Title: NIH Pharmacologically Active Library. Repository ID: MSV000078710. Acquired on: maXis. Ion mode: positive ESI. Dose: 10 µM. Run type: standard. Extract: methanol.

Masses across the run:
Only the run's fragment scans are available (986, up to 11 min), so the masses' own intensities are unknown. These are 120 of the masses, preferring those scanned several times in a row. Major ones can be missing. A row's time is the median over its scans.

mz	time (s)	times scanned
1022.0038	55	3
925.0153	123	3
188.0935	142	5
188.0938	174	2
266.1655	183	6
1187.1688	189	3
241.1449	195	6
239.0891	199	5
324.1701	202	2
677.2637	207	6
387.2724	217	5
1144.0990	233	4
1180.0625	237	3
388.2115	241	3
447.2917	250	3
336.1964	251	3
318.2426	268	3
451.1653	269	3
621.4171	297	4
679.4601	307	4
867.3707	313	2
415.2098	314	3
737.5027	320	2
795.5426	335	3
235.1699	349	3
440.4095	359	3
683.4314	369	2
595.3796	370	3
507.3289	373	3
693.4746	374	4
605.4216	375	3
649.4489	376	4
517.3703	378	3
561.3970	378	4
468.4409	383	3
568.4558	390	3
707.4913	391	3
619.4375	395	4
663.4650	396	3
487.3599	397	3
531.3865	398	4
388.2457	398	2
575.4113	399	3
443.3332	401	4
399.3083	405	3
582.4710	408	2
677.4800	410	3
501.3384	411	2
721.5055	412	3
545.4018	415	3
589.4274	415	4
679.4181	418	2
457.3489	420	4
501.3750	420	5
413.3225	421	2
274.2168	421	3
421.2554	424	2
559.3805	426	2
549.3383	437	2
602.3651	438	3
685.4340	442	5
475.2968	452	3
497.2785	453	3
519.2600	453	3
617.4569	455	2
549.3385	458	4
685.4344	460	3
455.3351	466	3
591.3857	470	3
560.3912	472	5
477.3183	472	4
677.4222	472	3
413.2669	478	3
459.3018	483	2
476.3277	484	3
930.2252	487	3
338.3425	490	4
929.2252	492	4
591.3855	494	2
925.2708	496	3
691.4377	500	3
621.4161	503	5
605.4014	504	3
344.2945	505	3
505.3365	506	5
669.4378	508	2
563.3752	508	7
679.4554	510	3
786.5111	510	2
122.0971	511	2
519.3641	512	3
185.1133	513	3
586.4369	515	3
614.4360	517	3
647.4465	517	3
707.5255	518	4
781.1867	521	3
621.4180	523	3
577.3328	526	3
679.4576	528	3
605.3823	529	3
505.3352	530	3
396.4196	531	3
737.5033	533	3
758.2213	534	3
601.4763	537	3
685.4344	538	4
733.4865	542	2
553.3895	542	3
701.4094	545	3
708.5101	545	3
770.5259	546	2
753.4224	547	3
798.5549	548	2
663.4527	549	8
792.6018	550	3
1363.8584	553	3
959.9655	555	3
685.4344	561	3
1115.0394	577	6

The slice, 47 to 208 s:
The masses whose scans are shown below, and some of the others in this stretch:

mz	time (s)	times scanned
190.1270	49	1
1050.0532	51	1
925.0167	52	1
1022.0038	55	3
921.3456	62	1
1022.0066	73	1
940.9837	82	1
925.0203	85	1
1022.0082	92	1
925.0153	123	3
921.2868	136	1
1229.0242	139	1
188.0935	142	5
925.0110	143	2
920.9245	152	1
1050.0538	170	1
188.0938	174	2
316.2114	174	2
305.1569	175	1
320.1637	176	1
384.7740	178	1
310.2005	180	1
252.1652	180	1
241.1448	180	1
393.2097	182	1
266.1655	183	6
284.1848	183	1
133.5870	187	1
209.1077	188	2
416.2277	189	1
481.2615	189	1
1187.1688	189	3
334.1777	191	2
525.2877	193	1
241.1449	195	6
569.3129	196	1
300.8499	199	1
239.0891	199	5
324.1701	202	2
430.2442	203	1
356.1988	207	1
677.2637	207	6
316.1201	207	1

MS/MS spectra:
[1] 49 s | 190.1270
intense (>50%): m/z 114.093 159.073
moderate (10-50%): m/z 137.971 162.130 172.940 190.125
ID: Best ion formula, uncertain: C9H20NOS+. Estimated probability 0.54.
Candidates for C9H19NOS [M+H]+, with the chance of each:
  EPTC, CCCN(CCC)C(=O)SCC: 0.20
  something else: 0.80
Fragment ions:
  190.125 C9H20NOS+ (precursor)
  162.130 C8H20NS+ loss of CO
  114.093 C6H12NO+ loss of C3H8S

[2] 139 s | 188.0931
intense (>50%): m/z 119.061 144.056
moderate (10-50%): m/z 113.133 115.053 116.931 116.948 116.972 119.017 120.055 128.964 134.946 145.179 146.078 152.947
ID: Likely Amanozine, Nc1ncnc(Nc2ccccc2)n1 (C9H9N5, [M+H]+).

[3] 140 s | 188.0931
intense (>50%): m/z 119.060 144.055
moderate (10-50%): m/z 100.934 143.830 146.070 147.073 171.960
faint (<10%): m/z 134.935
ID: C9H9N5, seen as [M+H]+; assigned to Amanozine, Nc1ncnc(Nc2ccccc2)n1. Estimated probability 0.91.
Candidates for C9H9N5 [M+H]+, with the chance of each:
  Amanozine, Nc1ncnc(Nc2ccccc2)n1: 0.91
  something else: 0.09
Fragment ions:
  146.070 C8H8N3+ loss of CH2N2
  144.055 C8H6N3+ loss of CH4N2
  119.060 C7H7N2+ loss of C2H3N3

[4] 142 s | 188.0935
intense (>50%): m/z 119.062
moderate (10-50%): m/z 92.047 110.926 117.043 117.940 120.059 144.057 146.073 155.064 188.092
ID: The ion is C9H10N5+. Some main peaks are unassigned, so the spectrum may be mixed.

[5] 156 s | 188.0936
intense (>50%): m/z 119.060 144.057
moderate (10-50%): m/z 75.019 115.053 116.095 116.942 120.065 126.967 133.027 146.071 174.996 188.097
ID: Likely Amanozine, Nc1ncnc(Nc2ccccc2)n1 (C9H9N5, [M+H]+). Estimated probability 0.89.
Candidates for C9H9N5 [M+H]+, with the chance of each:
  Amanozine, Nc1ncnc(Nc2ccccc2)n1: 0.89
  something else: 0.11
Fragment ions:
  146.071 C8H8N3+ loss of CH2N2
  144.057 C8H6N3+ loss of CH4N2
  119.060 C7H7N2+ loss of C2H3N3

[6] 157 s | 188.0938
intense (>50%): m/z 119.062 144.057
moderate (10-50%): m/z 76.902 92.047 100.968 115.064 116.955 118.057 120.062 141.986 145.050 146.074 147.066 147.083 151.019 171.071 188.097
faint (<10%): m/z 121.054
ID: Likely Amanozine, Nc1ncnc(Nc2ccccc2)n1 (C9H9N5, [M+H]+).

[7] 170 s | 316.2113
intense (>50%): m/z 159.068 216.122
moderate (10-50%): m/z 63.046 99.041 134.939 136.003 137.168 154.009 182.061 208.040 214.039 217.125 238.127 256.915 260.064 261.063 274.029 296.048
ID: Best ion formula, uncertain: C16H30NO5+. This scan alone may not settle the call. Some main peaks are unassigned, so the spectrum may be mixed.

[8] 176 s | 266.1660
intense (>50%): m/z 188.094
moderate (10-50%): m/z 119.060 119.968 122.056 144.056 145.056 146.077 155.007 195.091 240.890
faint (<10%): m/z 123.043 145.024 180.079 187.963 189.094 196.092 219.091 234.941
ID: Best ion formula, uncertain: C17H20N3+. Some main peaks are unassigned, so the spectrum may be mixed.

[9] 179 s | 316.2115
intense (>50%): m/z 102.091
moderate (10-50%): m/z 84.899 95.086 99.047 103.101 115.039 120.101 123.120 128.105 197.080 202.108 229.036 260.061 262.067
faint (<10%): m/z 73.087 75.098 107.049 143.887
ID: Best ion formula, uncertain: C16H30NO5+. This scan alone may not settle the call. Estimated probability 0.79.
Candidates, with the chance of each:
  COC(=O)CCC(=O)OCCN1C(C)(C)CC(O)CC1(C)C as [M+H]+: 0.10
  CCC=CC[N+](C)(CCOC)CCOC(=O)CCC(=O)OC as [M]+: 0.05
  COC(=O)CCC(=O)OCCN1C(C)(C)CCC(O)C1(C)C as [M+H]+: 0.03
  something else: 0.82
Fragment ions:
  202.108 C9H16NO4+
  128.105 C7H14NO+
  120.101 C5H14NO2+
  115.039 C5H7O3+
  107.049 C7H7O+
  102.091 C5H12NO+
  95.086 C7H11+

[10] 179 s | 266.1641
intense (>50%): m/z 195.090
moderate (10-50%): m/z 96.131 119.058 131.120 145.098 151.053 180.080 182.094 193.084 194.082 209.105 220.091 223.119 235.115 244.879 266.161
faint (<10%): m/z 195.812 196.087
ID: Likely Mirtazapine, CN1CCN2c3ncccc3Cc3ccccc3C2C1 (C17H19N3, [M+H]+). Estimated probability 0.71.
Candidates for C17H19N3 [M+H]+, with the chance of each:
  Mirtazapine, CN1CCN2c3ncccc3Cc3ccccc3C2C1: 0.71
  something else: 0.29
Fragment ions:
  209.105 C14H13N2+ loss of C3H7N
  195.090 C13H11N2+ loss of C4H9N
  180.080 C13H10N+ loss of C4H10N2
  151.053 C12H7+
  119.058 C7H7N2+

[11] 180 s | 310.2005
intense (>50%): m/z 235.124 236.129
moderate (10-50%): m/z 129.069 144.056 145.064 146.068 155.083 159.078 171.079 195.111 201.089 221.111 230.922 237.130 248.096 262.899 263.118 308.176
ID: Best ion formula, uncertain: C17H28NO4+. Some main peaks are unassigned, so the spectrum may be mixed.

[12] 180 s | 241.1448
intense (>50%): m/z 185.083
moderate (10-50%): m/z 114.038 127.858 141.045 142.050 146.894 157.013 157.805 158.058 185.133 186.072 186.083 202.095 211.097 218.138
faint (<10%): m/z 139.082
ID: Likely Imiquimod, CC(C)Cn1cnc2c(N)nc3ccccc3c21 (C14H16N4, [M+H]+).

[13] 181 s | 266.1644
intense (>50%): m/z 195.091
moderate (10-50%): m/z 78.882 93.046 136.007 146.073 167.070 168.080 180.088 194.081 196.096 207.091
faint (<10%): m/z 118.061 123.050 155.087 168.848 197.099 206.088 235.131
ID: [M+H]+ of C17H19N3; best candidate, uncertain: Mirtazapine, CN1CCN2c3ncccc3Cc3ccccc3C2C1. Estimated probability 0.58.
Candidates for C17H19N3 [M+H]+, with the chance of each:
  Mirtazapine, CN1CCN2c3ncccc3Cc3ccccc3C2C1: 0.58
  Brevicolline, Cc1ncc(C2CCCN2C)c2c1[nH]c1ccccc12: 0.04
  something else: 0.38
Fragment ions:
  207.091 C14H11N2+ loss of C3H9N
  195.091 C13H11N2+ loss of C4H9N
  168.080 C12H10N+ loss of C5H10N2
  155.087 C12H11+
  93.046 C5H5N2+

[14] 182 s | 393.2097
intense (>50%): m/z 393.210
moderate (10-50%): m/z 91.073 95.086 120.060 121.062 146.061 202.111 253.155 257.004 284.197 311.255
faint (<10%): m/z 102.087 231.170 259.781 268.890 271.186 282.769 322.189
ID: Best ion formula, uncertain: C23H26FN4O+. This ion alone may not settle the call. Estimated probability 0.76.
Fragment ions:
  393.210 C23H26FN4O+ (precursor)
  322.189 C20H24N3O+ loss of C3H2FN
  271.186 C19H24F+
  146.061 C9H8NO+
  95.086 C7H11+

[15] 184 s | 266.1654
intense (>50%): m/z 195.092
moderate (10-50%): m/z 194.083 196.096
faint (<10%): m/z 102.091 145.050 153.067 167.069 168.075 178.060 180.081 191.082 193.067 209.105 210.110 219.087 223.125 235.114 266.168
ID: [M+H]+ of C17H19N3; best candidate, uncertain: Mirtazapine, CN1CCN2c3ncccc3Cc3ccccc3C2C1. This scan alone may not settle the call. Estimated probability 0.54.
Candidates for C17H19N3 [M+H]+, with the chance of each:
  Mirtazapine, CN1CCN2c3ncccc3Cc3ccccc3C2C1: 0.54
  Brevicolline, Cc1ncc(C2CCCN2C)c2c1[nH]c1ccccc12: 0.04
  something else: 0.42
Fragment ions:
  223.125 C15H15N2+ loss of C2H5N
  209.105 C14H13N2+ loss of C3H7N
  195.092 C13H11N2+ loss of C4H9N
  180.081 C13H10N+ loss of C4H10N2

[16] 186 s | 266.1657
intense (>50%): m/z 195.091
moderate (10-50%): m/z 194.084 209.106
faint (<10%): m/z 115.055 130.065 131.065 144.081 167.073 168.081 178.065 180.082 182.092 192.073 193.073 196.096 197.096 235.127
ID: Likely Mirtazapine, CN1CCN2c3ncccc3Cc3ccccc3C2C1 (C17H19N3, [M+H]+). Estimated probability 0.73. Likely class: Tetrahydroisoquinolines.
Candidates for C17H19N3 [M+H]+, with the chance of each:
  Mirtazapine, CN1CCN2c3ncccc3Cc3ccccc3C2C1: 0.73
  CC1CNCC2c3ccccc3Cc3ncccc3N12: 0.11
  something else: 0.16
Fragment ions:
  209.106 C14H13N2+ loss of C3H7N
  195.091 C13H11N2+ loss of C4H9N
  178.065 C13H8N+ loss of C4H12N2
  168.081 C12H10N+ loss of C5H10N2

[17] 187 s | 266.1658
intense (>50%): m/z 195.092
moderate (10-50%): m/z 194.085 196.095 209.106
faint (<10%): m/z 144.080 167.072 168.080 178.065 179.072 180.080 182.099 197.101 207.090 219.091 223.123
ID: Likely Mirtazapine, CN1CCN2c3ncccc3Cc3ccccc3C2C1 (C17H19N3, [M+H]+). Estimated probability 0.74. Likely class: Tetrahydroisoquinolines.
Candidates for C17H19N3 [M+H]+, with the chance of each:
  Mirtazapine, CN1CCN2c3ncccc3Cc3ccccc3C2C1: 0.74
  CC1CNCC2c3ccccc3Cc3ncccc3N12: 0.11
  something else: 0.15
Fragment ions:
  209.106 C14H13N2+ loss of C3H7N
  195.092 C13H11N2+ loss of C4H9N
  168.080 C12H10N+ loss of C5H10N2

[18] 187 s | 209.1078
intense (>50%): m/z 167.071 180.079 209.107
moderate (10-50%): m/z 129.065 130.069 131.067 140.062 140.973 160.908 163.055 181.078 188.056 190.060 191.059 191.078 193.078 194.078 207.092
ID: [M+H]+ of C14H12N2; best candidate, uncertain: Neocuproine, Cc1ccc2ccc3ccc(C)nc3c2n1.

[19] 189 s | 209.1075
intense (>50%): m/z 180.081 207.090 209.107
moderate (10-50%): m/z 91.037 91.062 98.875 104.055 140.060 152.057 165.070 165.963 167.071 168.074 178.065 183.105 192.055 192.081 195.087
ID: [M+H]+ of C14H12N2; best candidate, uncertain: Neocuproine, Cc1ccc2ccc3ccc(C)nc3c2n1.

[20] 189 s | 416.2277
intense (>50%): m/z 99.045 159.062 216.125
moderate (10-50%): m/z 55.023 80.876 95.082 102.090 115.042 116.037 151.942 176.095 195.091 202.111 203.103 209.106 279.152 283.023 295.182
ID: The ion is C20H34NO8+. This scan alone may not settle the call. Some main peaks are unassigned, so the spectrum may be mixed.

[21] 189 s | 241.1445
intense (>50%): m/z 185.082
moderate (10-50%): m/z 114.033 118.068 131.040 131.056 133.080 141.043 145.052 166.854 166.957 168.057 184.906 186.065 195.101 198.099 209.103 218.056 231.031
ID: [M+H]+ of C14H16N4; best candidate, uncertain: Imiquimod, CC(C)Cn1cnc2c(N)nc3ccccc3c21. Some main peaks are unassigned, so the spectrum may be mixed.

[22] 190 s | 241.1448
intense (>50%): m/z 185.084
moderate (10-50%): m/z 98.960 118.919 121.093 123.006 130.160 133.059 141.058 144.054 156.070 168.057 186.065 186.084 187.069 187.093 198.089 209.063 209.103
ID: Best ion formula, uncertain: C14H17N4+. Some main peaks are unassigned, so the spectrum may be mixed.

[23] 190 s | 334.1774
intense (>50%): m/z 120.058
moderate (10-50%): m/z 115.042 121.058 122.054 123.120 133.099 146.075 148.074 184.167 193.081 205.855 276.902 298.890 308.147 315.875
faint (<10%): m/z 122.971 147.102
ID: Best ion formula, uncertain: C20H25NNaO2+. This ion alone may not settle the call. Some main peaks are unassigned, so the spectrum may be mixed.

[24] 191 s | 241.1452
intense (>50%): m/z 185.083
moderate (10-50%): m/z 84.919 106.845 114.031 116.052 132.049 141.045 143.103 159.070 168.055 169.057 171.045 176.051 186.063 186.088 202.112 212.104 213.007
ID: Likely Imiquimod, CC(C)Cn1cnc2c(N)nc3ccccc3c21 (C14H16N4, [M+H]+).

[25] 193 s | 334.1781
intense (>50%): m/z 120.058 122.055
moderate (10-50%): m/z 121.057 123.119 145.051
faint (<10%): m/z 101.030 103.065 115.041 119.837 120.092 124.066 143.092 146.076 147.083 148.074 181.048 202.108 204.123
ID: [M+Na]+ of C20H25NO2; best candidate, uncertain: Adiphenine, CCN(CC)CCOC(=O)C(c1ccccc1)c1ccccc1. This ion alone may not settle the call. Estimated probability 0.55.

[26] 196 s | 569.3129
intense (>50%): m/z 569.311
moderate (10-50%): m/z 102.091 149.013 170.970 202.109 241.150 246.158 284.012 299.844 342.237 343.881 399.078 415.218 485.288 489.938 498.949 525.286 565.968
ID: Best ion formula, uncertain: C34H41N4O4+. This ion alone may not settle the call.

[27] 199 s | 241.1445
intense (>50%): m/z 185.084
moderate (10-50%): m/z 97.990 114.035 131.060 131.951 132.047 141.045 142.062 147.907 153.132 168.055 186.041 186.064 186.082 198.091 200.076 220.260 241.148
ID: The ion is C14H17N4+. Some main peaks are unassigned, so the spectrum may be mixed.

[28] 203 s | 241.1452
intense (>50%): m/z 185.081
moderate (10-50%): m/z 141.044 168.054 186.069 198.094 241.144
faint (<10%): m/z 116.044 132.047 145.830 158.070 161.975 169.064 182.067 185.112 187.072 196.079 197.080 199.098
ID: Tentatively Imiquimod, CC(C)Cn1cnc2c(N)nc3ccccc3c21 or a related isomer (C14H16N4, [M+H]+). Estimated probability 0.57.
Fragment ions:
  241.144 C14H17N4+ (precursor)
  199.098 C11H11N4+ loss of C3H6
  197.080 C11H9N4+ loss of C3H8
  185.081 C10H9N4+ loss of C4H8
  168.054 C10H6N3+ loss of C4H11N
  158.070 C9H8N3+ loss of C5H9N
  141.044 C9H5N2+

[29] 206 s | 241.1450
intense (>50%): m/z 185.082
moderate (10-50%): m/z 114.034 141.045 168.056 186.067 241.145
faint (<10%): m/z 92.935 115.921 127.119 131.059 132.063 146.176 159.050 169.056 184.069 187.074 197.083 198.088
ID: Tentatively Imiquimod, CC(C)Cn1cnc2c(N)nc3ccccc3c21 or a related isomer (C14H16N4, [M+H]+). Estimated probability 0.57.
Fragment ions:
  241.145 C14H17N4+ (precursor)
  197.083 C11H9N4+ loss of C3H8
  185.082 C10H9N4+ loss of C4H8
  168.056 C10H6N3+ loss of C4H11N
  141.045 C9H5N2+
  131.059 C8H7N2+

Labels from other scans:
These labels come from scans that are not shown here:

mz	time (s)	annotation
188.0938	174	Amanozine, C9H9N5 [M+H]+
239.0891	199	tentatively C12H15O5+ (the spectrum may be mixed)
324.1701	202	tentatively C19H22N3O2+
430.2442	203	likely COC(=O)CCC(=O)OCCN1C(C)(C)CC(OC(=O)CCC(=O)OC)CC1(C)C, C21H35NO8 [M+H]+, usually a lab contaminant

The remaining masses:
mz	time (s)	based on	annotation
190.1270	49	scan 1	tentatively C9H20NOS+
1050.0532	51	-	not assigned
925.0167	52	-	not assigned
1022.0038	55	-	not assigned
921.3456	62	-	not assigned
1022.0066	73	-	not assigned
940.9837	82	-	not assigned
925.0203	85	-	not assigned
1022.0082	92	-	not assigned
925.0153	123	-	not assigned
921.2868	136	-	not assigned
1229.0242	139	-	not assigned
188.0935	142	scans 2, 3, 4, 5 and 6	likely Amanozine, C9H9N5 [M+H]+
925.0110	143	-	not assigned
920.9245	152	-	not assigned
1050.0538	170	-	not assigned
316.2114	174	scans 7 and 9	tentatively C16H30NO5+ (the spectrum may be mixed)
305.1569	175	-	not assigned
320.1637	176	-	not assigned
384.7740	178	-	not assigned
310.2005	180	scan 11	tentatively C17H28NO4+ (the spectrum may be mixed)
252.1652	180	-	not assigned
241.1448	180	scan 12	likely Imiquimod, C14H16N4 [M+H]+
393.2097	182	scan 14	tentatively C23H26FN4O+
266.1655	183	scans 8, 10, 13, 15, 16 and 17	likely Mirtazapine, C17H19N3 [M+H]+
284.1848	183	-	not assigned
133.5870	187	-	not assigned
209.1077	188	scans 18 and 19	tentatively Neocuproine, C14H12N2 [M+H]+
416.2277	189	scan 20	probably C20H34NO8+ (the spectrum may be mixed)
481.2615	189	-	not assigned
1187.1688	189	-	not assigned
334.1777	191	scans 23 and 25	tentatively Adiphenine, C20H25NO2 [M+Na]+
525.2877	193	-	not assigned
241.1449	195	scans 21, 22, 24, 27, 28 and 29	likely Imiquimod, C14H16N4 [M+H]+
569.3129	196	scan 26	tentatively C34H41N4O4+
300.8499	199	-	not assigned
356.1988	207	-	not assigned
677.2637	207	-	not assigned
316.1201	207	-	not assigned